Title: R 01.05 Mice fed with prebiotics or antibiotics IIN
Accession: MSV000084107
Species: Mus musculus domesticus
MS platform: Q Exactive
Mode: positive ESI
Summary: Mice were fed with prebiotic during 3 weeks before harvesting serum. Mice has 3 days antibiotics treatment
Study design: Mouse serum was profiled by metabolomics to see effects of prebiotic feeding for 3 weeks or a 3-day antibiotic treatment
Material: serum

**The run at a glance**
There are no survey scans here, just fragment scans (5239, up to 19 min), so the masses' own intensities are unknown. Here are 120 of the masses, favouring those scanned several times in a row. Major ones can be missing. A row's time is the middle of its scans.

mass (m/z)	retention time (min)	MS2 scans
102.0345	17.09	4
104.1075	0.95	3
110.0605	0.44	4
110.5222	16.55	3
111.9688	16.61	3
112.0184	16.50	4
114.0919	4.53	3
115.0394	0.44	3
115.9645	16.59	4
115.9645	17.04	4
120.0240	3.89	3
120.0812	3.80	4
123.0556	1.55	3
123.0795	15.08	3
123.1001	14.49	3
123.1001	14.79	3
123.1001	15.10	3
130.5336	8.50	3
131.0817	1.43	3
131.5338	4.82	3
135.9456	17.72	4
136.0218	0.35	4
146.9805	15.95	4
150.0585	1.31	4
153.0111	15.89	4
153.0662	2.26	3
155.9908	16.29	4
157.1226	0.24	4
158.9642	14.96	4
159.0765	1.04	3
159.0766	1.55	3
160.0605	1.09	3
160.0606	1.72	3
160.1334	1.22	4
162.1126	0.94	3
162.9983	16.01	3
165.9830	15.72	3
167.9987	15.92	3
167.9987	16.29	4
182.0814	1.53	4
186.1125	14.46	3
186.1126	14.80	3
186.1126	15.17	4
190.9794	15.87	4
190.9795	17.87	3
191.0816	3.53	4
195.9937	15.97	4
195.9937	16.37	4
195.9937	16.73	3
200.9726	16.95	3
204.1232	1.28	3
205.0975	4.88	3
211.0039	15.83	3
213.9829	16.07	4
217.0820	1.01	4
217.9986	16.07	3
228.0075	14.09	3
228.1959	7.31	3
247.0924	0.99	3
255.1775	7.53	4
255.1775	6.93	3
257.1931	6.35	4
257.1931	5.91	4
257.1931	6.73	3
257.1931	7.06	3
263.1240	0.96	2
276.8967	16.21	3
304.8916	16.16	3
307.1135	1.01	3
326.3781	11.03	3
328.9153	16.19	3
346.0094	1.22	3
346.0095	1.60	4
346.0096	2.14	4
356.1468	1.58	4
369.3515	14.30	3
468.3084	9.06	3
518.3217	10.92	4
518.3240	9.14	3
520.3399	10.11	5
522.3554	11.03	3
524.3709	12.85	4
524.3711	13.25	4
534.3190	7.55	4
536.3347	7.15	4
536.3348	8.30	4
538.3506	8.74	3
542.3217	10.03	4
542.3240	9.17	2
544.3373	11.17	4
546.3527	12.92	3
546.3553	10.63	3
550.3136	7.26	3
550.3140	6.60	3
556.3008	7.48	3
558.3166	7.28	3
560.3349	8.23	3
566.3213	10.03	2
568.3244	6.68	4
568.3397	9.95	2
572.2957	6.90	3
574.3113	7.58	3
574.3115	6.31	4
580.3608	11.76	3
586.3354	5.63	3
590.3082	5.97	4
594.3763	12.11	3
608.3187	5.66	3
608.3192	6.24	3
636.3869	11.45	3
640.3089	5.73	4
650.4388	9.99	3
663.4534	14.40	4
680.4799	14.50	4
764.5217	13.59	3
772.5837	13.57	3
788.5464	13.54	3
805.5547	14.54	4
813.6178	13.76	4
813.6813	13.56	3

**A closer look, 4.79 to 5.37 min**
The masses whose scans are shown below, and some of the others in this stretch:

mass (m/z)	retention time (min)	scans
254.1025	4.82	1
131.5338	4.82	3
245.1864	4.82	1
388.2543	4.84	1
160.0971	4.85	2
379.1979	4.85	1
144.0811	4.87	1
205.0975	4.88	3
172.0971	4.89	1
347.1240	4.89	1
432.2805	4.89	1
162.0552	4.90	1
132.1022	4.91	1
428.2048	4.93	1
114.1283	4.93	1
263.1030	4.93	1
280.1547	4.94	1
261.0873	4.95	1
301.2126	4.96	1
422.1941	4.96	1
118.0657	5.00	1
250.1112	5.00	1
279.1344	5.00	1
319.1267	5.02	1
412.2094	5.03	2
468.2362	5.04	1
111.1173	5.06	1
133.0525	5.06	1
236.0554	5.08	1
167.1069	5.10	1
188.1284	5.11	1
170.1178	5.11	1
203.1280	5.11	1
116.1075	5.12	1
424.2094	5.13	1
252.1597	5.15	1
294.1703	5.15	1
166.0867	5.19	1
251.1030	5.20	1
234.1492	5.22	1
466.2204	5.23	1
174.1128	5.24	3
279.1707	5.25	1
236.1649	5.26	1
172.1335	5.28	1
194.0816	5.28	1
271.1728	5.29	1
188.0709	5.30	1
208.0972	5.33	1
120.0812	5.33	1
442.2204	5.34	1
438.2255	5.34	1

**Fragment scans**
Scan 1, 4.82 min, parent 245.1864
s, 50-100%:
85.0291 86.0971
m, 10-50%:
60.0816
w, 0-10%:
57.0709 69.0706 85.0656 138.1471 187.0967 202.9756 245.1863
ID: Composition C12H25N2O3+; not identified further. (p = 0.99).
Assigned peaks:
- 245.1863 C12H25N2O3+ (precursor)
- 86.0971 C5H12N+
- 85.0291 C4H5O2+
- 69.0706 C5H9+
- 60.0816 C3H10N+

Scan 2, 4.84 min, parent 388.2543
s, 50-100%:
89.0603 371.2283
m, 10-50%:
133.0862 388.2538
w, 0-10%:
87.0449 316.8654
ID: Octaethylene glycol, OCCOCCOCCOCCOCCOCCOCCOCCO; C16H34O9, [M+NH4]+. No standard was run. (p = 0.91).
Structure candidates for C16H34O9 [M+NH4]+, most likely first:
- Octaethylene glycol, OCCOCCOCCOCCOCCOCCOCCOCCO 0.91
- other 0.09
Assigned peaks:
- 388.2538 C16H38NO9+ (precursor)
- 371.2283 C16H35O9+
- 133.0862 C6H13O3+ (piece *CCOCCOCCO)
- 89.0603 C4H9O2+ (piece *CCOCCO)

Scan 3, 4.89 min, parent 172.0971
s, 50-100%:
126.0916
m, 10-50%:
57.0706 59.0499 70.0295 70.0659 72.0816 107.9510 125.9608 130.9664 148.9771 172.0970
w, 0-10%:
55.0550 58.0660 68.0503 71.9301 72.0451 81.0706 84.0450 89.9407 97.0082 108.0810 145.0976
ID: Composition C8H14NO3+; not identified further. (p = 1.00).
Assigned peaks:
- 172.0970 C8H14NO3+ (precursor)
- 126.0916 C7H12NO+
- 108.0810 C7H10N+
- 84.0450 C4H6NO+
- 81.0706 C6H9+
- 72.0816 C4H10N+
- 72.0451 C3H6NO+
- 70.0659 C4H8N+
- 70.0295 C3H4NO+
- 68.0503 C4H6N+
- 59.0499 C3H7O+
- 58.0660 C3H8N+
- 57.0706 C4H9+
- 55.0550 C4H7+

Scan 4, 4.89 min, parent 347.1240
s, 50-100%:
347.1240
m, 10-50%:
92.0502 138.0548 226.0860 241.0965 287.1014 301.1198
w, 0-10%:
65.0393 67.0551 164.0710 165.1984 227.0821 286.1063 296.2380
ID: Ion formula probably C17H19N2O6+. A better scan would help confirm this. (p = 0.74).
Assigned peaks:
- 347.1240 C17H19N2O6+ (precursor)
- 301.1198 C16H17N2O4+
- 241.0965 C11H15NO5+•
- 227.0821 C13H11N2O2+
- 164.0710 C9H10NO2+
- 138.0548 C7H8NO2+
- 92.0502 C6H6N+
- 67.0551 C5H7+
- 65.0393 C5H5+

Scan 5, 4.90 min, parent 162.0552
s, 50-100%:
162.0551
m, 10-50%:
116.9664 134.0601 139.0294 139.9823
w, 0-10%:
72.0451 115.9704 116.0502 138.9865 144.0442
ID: Composition C9H8NO2+; not identified further. A better scan would help confirm this.

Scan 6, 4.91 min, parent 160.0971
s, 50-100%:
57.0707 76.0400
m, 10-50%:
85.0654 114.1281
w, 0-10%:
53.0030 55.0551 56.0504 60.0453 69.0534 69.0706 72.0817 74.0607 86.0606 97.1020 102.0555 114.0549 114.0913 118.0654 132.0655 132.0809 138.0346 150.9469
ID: Ion C7H14NO3+, likely [M+H]+ of C7H13NO3; structure open. (p = 0.99). Class: Carboxylic acids and derivatives.
Structure candidates for C7H13NO3 [M+H]+, most likely first:
- Gly-C5:0, CCCCC(=O)NCC(=O)O 0.11
- other 0.89
Assigned peaks:
- 132.0655 C5H10NO3+
- 85.0654 C5H9O+
- 76.0400 C2H6NO2+
- 57.0707 C4H9+
- 55.0551 C4H7+

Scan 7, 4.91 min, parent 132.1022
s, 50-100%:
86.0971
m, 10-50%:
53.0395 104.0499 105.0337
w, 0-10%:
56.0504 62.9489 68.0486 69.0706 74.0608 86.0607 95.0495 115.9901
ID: Ion C6H14NO2+, likely [M+H]+ of C6H13NO2; structure open. (p = 0.94). Class: Carboxylic acids and derivatives.
Structure candidates for C6H13NO2 [M+H]+, most likely first:
- Leucine, CC(C)CC(N)C(=O)O 0.09
- Isoleucine, CCC(C)C(N)C(=O)O 0.05
- Norleucine, CCCCC(N)C(=O)O 0.04
- other 0.82
Assigned peaks:
- 86.0971 C5H12N+
- 86.0607 C4H8NO+
- 74.0608 C3H8NO+
- 69.0706 C5H9+
- 56.0504 C3H6N+
- 53.0395 C4H5+

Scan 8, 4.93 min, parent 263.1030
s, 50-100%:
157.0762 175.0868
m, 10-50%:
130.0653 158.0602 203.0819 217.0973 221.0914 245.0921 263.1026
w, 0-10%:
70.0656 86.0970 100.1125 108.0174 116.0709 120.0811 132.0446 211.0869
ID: Ion C13H15N2O4+, likely [M+H]+ of C13H14N2O4; structure open. (p = 0.99). Class: Indoles and derivatives.
Structure candidates for C13H14N2O4 [M+H]+, most likely first:
- CC(=O)N1C(C(=O)O)CC2(O)c3ccccc3NC12 0.40
- 2-acetamido-3-(2-oxo-1,3-dihydroindol-3-yl)propanoic acid, CC(=O)NC(CC1C(=O)Nc2ccccc21)C(=O)O 0.16
- other 0.44
Assigned peaks:
- 263.1026 C13H15N2O4+ (precursor)
- 245.0921 C13H13N2O3+
- 217.0973 C12H13N2O2+
- 203.0819 C11H11N2O2+
- 175.0868 C10H11N2O+
- 158.0602 C10H8NO+
- 157.0762 C10H9N2+
- 132.0446 C8H6NO+
- 130.0653 C9H8N+
- 120.0811 C8H10N+
- 116.0709 C5H10NO2+
- 70.0656 C4H8N+

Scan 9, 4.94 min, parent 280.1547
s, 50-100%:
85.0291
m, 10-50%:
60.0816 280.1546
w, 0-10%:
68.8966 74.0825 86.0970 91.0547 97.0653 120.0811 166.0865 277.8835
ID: Composition C15H22NO4+; not identified further. (p = 1.00). Class: Fatty Acyls.
Assigned peaks:
- 280.1546 C15H22NO4+ (precursor)
- 166.0865 C9H12NO2+
- 120.0811 C8H10N+
- 97.0653 C6H9O+
- 91.0547 C7H7+
- 85.0291 C4H5O2+
- 60.0816 C3H10N+

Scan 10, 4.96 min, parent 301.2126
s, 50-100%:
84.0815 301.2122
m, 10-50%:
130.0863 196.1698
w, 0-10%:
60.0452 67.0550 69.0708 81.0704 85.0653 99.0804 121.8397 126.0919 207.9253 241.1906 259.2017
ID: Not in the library, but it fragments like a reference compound (CCCCCCNCCCCC(NC(C)=O)C(=O)O) offset by +27.9949 = +CO. Likely C15H28N2O4, observed as [M+H]+. The formula is firmer than the structure.
Assigned peaks:
- 301.2122 C15H29N2O4+ (precursor)
- 259.2017 C13H27N2O3+
- 196.1698 C12H22NO+
- 130.0863 C6H12NO2+
- 126.0919 C7H12NO+
- 85.0653 C5H9O+
- 84.0815 C5H10N+
- 81.0704 C6H9+
- 67.0550 C5H7+
- 60.0452 C2H6NO+

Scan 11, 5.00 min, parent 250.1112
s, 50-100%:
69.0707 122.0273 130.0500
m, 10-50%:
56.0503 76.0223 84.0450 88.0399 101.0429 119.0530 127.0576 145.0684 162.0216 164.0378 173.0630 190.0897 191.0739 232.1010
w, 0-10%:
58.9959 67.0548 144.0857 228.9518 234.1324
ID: Ion C10H20NO4S+, likely [M+H]+ of C10H19NO4S; structure open. (p = 1.00). Class: Carboxylic acids and derivatives.
Structure candidates for C10H19NO4S [M+H]+, most likely first:
- CCCC(O)CSCC(NC(C)=O)C(=O)O (in silico) 0.15
- CC(=O)NC(CSCCC(C)(C)O)C(=O)O 0.04
- other 0.81
Assigned peaks:
- 232.1010 C10H18NO3S+
- 191.0739 C8H15O3S+
- 190.0897 C8H16NO2S+
- 173.0630 C8H13O2S+
- 164.0378 C5H10NO3S+
- 145.0684 C7H13OS+
- 144.0857 C7H14NS+
- 130.0500 C5H8NO3+
- 127.0576 C7H11S+
- 122.0273 C3H8NO2S+
- 119.0530 C5H11OS+
- 101.0429 C5H9S+
- 88.0399 C3H6NO2+
- 84.0450 C4H6NO+
- 76.0223 C2H6NS+
- 69.0707 C5H9+
- 67.0548 C5H7+
- 58.9959 C2H3S+
- 56.0503 C3H6N+

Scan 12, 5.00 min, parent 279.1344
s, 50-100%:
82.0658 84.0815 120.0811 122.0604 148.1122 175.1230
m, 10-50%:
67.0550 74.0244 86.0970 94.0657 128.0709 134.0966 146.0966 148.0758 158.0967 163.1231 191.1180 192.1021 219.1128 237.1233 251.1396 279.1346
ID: Ion formula probably C14H19N2O4+. (p = 0.52).
Assigned peaks:
- 279.1346 C14H19N2O4+ (precursor)
- 251.1396 C13H19N2O3+
- 219.1128 C12H15N2O2+
- 192.1021 C11H14NO2+
- 191.1180 C11H15N2O+
- 175.1230 C11H15N2+
- 163.1231 C10H15N2+
- 158.0967 C11H12N+
- 148.1122 C10H14N+
- 148.0758 C9H10NO+
- 146.0966 C10H12N+
- 134.0966 C9H12N+
- 128.0709 C6H10NO2+
- 122.0604 C7H8NO+
- 120.0811 C8H10N+
- 94.0657 C6H8N+
- 86.0970 C5H12N+
- 84.0815 C5H10N+
- 82.0658 C5H8N+
- 74.0244 C2H4NO2+
- 67.0550 C5H7+

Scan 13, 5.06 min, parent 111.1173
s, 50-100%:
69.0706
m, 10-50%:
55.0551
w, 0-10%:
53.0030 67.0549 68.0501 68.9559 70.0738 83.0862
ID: Composition C8H15+; not identified further. (p = 1.00).
Assigned peaks:
- 69.0706 C5H9+
- 55.0551 C4H7+

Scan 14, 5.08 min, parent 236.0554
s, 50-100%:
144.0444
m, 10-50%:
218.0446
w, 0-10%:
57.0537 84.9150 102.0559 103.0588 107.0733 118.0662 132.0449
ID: Ion C11H10NO5+, likely [M+H]+ of C11H9NO5; structure open. (p = 0.73).
Assigned peaks:
- 144.0444 C9H6NO+

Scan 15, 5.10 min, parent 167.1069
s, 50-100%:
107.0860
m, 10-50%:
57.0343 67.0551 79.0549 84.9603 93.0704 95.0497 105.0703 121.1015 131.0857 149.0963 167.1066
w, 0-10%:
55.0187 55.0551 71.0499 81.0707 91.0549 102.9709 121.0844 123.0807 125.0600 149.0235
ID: Composition C10H15O2+; not identified further. (p = 1.00).
Assigned peaks:
- 167.1066 C10H15O2+ (precursor)
- 149.0963 C10H13O+
- 131.0857 C10H11+
- 125.0600 C7H9O2+
- 123.0807 C8H11O+
- 121.1015 C9H13+
- 107.0860 C8H11+
- 105.0703 C8H9+
- 95.0497 C6H7O+
- 93.0704 C7H9+
- 91.0549 C7H7+
- 81.0707 C6H9+
- 79.0549 C6H7+
- 71.0499 C4H7O+
- 67.0551 C5H7+
- 57.0343 C3H5O+
- 55.0551 C4H7+
- 55.0187 C3H3O+

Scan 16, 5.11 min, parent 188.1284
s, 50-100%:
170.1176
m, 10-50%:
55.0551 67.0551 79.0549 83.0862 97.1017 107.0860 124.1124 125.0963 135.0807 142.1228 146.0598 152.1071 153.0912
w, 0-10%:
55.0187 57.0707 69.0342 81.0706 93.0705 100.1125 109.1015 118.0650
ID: [M+H]+ of C9H17NO3; best candidate, uncertain: 9-amino-9-oxononanoic acid, NC(=O)CCCCCCCC(=O)O. (p = 0.51).
Structure candidates for C9H17NO3 [M+H]+, most likely first:
- 9-amino-9-oxononanoic acid, NC(=O)CCCCCCCC(=O)O 0.51
- 8-amino-7-oxononanoic acid, CC(N)C(=O)CCCCCC(=O)O 0.07
- 8-amino-2-methyl-8-oxooctanoic acid, CC(CCCCCC(N)=O)C(=O)O 0.05
- other 0.37
Assigned peaks:
- 170.1176 C9H16NO2+
- 153.0912 C9H13O2+
- 152.1071 C9H14NO+
- 142.1228 C8H16NO+
- 135.0807 C9H11O+
- 125.0963 C8H13O+
- 124.1124 C8H14N+
- 118.0650 C8H8N+
- 109.1015 C8H13+
- 107.0860 C8H11+
- 100.1125 C6H14N+
- 97.1017 C7H13+
- 93.0705 C7H9+
- 83.0862 C6H11+
- 81.0706 C6H9+
- 79.0549 C6H7+
- 69.0342 C4H5O+
- 67.0551 C5H7+
- 57.0707 C4H9+
- 55.0551 C4H7+
- 55.0187 C3H3O+

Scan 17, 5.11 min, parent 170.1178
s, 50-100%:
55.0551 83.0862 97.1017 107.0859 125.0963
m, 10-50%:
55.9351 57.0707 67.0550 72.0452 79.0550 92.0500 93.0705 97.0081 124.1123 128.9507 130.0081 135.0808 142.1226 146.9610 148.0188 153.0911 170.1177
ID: Appears at about the same time as scan 16, and the two masses fit one molecule, C9H17NO3, as [M+H]+ there and [M+H-H2O]+ here. The ion is then C9H16NO2+.
Assigned peaks:
- 170.1177 C9H16NO2+ (precursor)
- 153.0911 C9H13O2+
- 142.1226 C8H16NO+
- 135.0808 C9H11O+
- 125.0963 C8H13O+
- 124.1123 C8H14N+
- 107.0859 C8H11+
- 97.1017 C7H13+
- 93.0705 C7H9+
- 92.0500 C6H6N+
- 83.0862 C6H11+
- 79.0550 C6H7+
- 72.0452 C3H6NO+
- 67.0550 C5H7+
- 57.0707 C4H9+
- 55.0551 C4H7+

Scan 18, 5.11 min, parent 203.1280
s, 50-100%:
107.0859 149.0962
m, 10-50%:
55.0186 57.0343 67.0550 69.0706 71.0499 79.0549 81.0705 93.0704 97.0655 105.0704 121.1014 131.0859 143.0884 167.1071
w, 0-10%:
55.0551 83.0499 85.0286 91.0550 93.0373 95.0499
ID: Ion C10H19O4+, likely [M+H]+ of C10H18O4; structure open. (p = 0.94).
Assigned peaks:
- 167.1071 C10H15O2+
- 149.0962 C10H13O+
- 131.0859 C10H11+
- 121.1014 C9H13+
- 107.0859 C8H11+
- 105.0704 C8H9+
- 97.0655 C6H9O+
- 95.0499 C6H7O+
- 93.0704 C7H9+
- 91.0550 C7H7+
- 85.0286 C4H5O2+
- 83.0499 C5H7O+
- 81.0705 C6H9+
- 79.0549 C6H7+
- 71.0499 C4H7O+
- 69.0706 C5H9+
- 67.0550 C5H7+
- 57.0343 C3H5O+
- 55.0551 C4H7+
- 55.0186 C3H3O+

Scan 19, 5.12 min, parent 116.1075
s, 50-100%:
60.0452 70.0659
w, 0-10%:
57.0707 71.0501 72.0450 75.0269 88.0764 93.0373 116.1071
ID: Composition C6H14NO+; not identified further. (p = 1.00).
Assigned peaks:
- 116.1071 C6H14NO+ (precursor)
- 88.0764 C4H10NO+
- 70.0659 C4H8N+
- 60.0452 C2H6NO+
- 57.0707 C4H9+

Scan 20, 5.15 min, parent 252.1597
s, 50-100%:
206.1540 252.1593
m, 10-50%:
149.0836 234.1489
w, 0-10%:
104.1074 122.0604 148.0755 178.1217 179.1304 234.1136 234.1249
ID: Ion C14H22NO3+, likely [M+H]+ of C14H21NO3; structure open. (p = 0.93).
Structure candidates for C14H21NO3 [M+H]+, most likely first:
- CC(C)CC(NCCc1ccc(O)cc1)C(=O)O 0.10
- 8-(5-hydroxy-6-methyl-2-pyridinyl)octanoic acid, Cc1nc(CCCCCCCC(=O)O)ccc1O 0.06
- 2-[(2-hydroxy-2-phenylethyl)amino]-4-methylpentanoic acid, CC(C)CC(NCC(O)c1ccccc1)C(=O)O 0.05
- other 0.79
Assigned peaks:
- 252.1593 C14H22NO3+ (precursor)
- 234.1489 C14H20NO2+
- 206.1540 C13H20NO+
- 149.0836 C9H11NO+•

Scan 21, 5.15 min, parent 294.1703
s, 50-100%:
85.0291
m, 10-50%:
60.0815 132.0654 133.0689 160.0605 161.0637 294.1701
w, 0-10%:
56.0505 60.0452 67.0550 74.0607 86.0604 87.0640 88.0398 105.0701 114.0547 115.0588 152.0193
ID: Low-mass fragments fit 132.0654 C5H10NO3+, 105.0701 C8H9+, 88.0398 C3H6NO2+, 86.0604 C4H8NO+, 85.0291 C4H5O2+, 67.0550 C5H7+, 60.0815 C3H10N+, 60.0452 C2H6NO+. Commonly read as 85.0291 (the acylcarnitine marker), though other structures fit. Formula: undetermined. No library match.

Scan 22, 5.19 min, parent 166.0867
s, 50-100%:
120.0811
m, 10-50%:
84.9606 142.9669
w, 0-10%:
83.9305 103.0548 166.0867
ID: Composition C9H12NO2+; not identified further. (p = 1.00).
Assigned peaks:
- 166.0867 C9H12NO2+ (precursor)
- 120.0811 C8H10N+
- 103.0548 C8H7+

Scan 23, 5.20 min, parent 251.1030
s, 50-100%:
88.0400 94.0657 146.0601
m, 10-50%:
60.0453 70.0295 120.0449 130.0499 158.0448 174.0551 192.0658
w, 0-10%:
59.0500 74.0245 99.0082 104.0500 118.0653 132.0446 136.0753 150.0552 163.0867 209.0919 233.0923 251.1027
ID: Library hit: CC(=O)NC(CC(=O)c1ccccc1N)C(=O)O; C12H14N2O4; [M+H]+.
Assigned peaks:
- 251.1027 C12H15N2O4+ (precursor)
- 233.0923 C12H13N2O3+
- 192.0658 C10H10NO3+ (piece *C(CC(=O)c1ccccc1N)C(=O)O)
- 174.0551 C10H8NO2+
- 163.0867 C9H11N2O+
- 158.0448 C6H8NO4+ (piece *C(=O)CC(NC(C)=O)C(=O)O)
- 150.0552 C8H8NO2+
- 146.0601 C9H8NO+
- 136.0753 C8H10NO+ (piece *CC(=O)c1ccccc1N)
- 132.0446 C8H6NO+
- 130.0499 C5H8NO3+ (piece *CC(NC(C)=O)C(=O)O)
- 120.0449 C7H6NO+ (piece *C(=O)c1ccccc1N)
- 104.0500 C7H6N+
- 99.0082 C4H3O3+
- 94.0657 C6H8N+ (piece *c1ccccc1N)
- 88.0400 C3H6NO2+
- 74.0245 C2H4NO2+
- 70.0295 C3H4NO+
- 60.0453 C2H6NO+

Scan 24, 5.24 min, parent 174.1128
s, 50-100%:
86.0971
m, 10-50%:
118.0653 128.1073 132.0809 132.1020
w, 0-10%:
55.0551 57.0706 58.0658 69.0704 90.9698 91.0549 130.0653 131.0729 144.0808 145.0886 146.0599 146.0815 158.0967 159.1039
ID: Tentatively N-acetyl-l-leucine, CC(=O)NC(CC(C)C)C(=O)O or a related isomer (C8H15NO3, [M+H]+). (p = 0.61). Class: Carboxylic acids and derivatives.
Assigned peaks:
- 132.1020 C6H14NO2+
- 128.1073 C7H14NO+
- 86.0971 C5H12N+

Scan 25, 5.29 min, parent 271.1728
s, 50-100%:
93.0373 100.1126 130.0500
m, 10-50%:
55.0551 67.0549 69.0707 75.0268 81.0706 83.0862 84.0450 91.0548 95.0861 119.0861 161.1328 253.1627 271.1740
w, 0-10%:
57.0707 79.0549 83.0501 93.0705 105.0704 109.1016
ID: Precursor loses H2O to 253.1627. Low-mass fragments fit 109.1016 C8H13+, 100.1126 C6H14N+, 95.0861 C7H11+, 93.0705 C7H9+, 83.0862 C6H11+, 83.0501 C5H7O+, 81.0706 C6H9+, 79.0549 C6H7+, 69.0707 C5H9+, 67.0549 C5H7+, 57.0707 C4H9+, 55.0551 C4H7+. Formula: undetermined. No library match.

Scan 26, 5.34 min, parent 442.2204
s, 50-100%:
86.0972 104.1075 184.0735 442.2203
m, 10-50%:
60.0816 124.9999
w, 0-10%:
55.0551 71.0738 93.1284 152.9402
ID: Ion C18H37NO9P+, likely [M+H]+ of C18H36NO9P; structure open. (p = 0.90). Class: Glycerophospholipids.
Assigned peaks:
- 442.2203 C18H37NO9P+ (precursor)
- 184.0735 C5H15NO4P+
- 124.9999 C2H6O4P+
- 104.1075 C5H14NO+
- 86.0972 C5H12N+
- 60.0816 C3H10N+
- 55.0551 C4H7+

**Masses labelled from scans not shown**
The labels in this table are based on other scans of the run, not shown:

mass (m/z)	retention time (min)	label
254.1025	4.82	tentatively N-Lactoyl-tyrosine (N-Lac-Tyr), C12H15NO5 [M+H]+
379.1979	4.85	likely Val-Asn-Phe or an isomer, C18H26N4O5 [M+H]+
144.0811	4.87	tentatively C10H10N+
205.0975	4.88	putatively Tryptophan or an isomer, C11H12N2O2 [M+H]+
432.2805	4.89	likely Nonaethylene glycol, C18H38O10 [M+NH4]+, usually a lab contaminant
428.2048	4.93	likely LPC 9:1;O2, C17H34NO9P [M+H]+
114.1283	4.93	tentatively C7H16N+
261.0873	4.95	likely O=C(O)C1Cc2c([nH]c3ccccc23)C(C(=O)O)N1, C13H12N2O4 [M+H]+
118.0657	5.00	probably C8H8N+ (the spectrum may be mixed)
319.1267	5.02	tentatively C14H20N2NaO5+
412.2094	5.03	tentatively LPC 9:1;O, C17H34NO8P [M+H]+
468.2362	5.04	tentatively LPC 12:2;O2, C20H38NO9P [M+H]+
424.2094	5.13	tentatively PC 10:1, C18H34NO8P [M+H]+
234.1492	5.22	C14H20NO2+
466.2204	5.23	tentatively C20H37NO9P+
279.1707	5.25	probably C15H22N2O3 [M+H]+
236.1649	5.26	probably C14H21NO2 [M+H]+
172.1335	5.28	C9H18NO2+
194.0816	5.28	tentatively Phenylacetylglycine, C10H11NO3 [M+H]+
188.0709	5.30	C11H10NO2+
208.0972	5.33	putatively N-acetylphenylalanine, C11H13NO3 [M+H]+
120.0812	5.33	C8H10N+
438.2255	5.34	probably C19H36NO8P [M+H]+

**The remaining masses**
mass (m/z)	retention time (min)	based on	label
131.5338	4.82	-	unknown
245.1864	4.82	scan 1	C12H25N2O3+
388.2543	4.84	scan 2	Octaethylene glycol, C16H34O9 [M+NH4]+, usually a lab contaminant
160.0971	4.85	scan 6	probably C7H13NO3 [M+H]+
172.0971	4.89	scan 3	C8H14NO3+
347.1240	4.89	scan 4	tentatively C17H19N2O6+
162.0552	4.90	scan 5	probably C9H8NO2+
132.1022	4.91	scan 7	probably C6H13NO2 [M+H]+
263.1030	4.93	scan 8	probably C13H14N2O4 [M+H]+
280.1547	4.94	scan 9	C15H22NO4+
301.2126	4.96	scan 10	probably C15H28N2O4 [M+H]+
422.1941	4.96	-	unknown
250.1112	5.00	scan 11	probably C10H19NO4S [M+H]+
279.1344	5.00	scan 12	tentatively C14H19N2O4+
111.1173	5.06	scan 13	C8H15+
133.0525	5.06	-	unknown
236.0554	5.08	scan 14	probably C11H9NO5 [M+H]+
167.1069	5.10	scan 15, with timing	probably [M+H-2H2O]+ of the molecule that gives 203.1280 (C10H18O4)
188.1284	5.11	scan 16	tentatively 9-amino-9-oxononanoic acid, C9H17NO3 [M+H]+
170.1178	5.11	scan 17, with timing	probably [M+H-H2O]+ of the molecule that gives 188.1284 (tentatively 9-amino-9-oxononanoic acid)
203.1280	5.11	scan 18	probably C10H18O4 [M+H]+
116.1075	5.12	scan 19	C6H14NO+
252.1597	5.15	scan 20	probably C14H21NO3 [M+H]+
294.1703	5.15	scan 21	unknown
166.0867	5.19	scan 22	C9H12NO2+
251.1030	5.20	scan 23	putatively CC(=O)NC(CC(=O)c1ccccc1N)C(=O)O, C12H14N2O4 [M+H]+
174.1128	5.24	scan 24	tentatively N-acetyl-l-leucine or an isomer, C8H15NO3 [M+H]+
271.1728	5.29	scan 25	unknown
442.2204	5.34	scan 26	probably C18H36NO9P [M+H]+

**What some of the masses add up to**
- At 5.11 min, 2 masses probably come from one molecule, tentatively 9-amino-9-oxononanoic acid (C9H17NO3): 188.1284 [M+H]+ and 170.1178 [M+H-H2O]+.
- At 5.11 min, 2 masses probably come from one molecule, C10H18O4: 203.1280 [M+H]+ and 167.1069 [M+H-2H2O]+.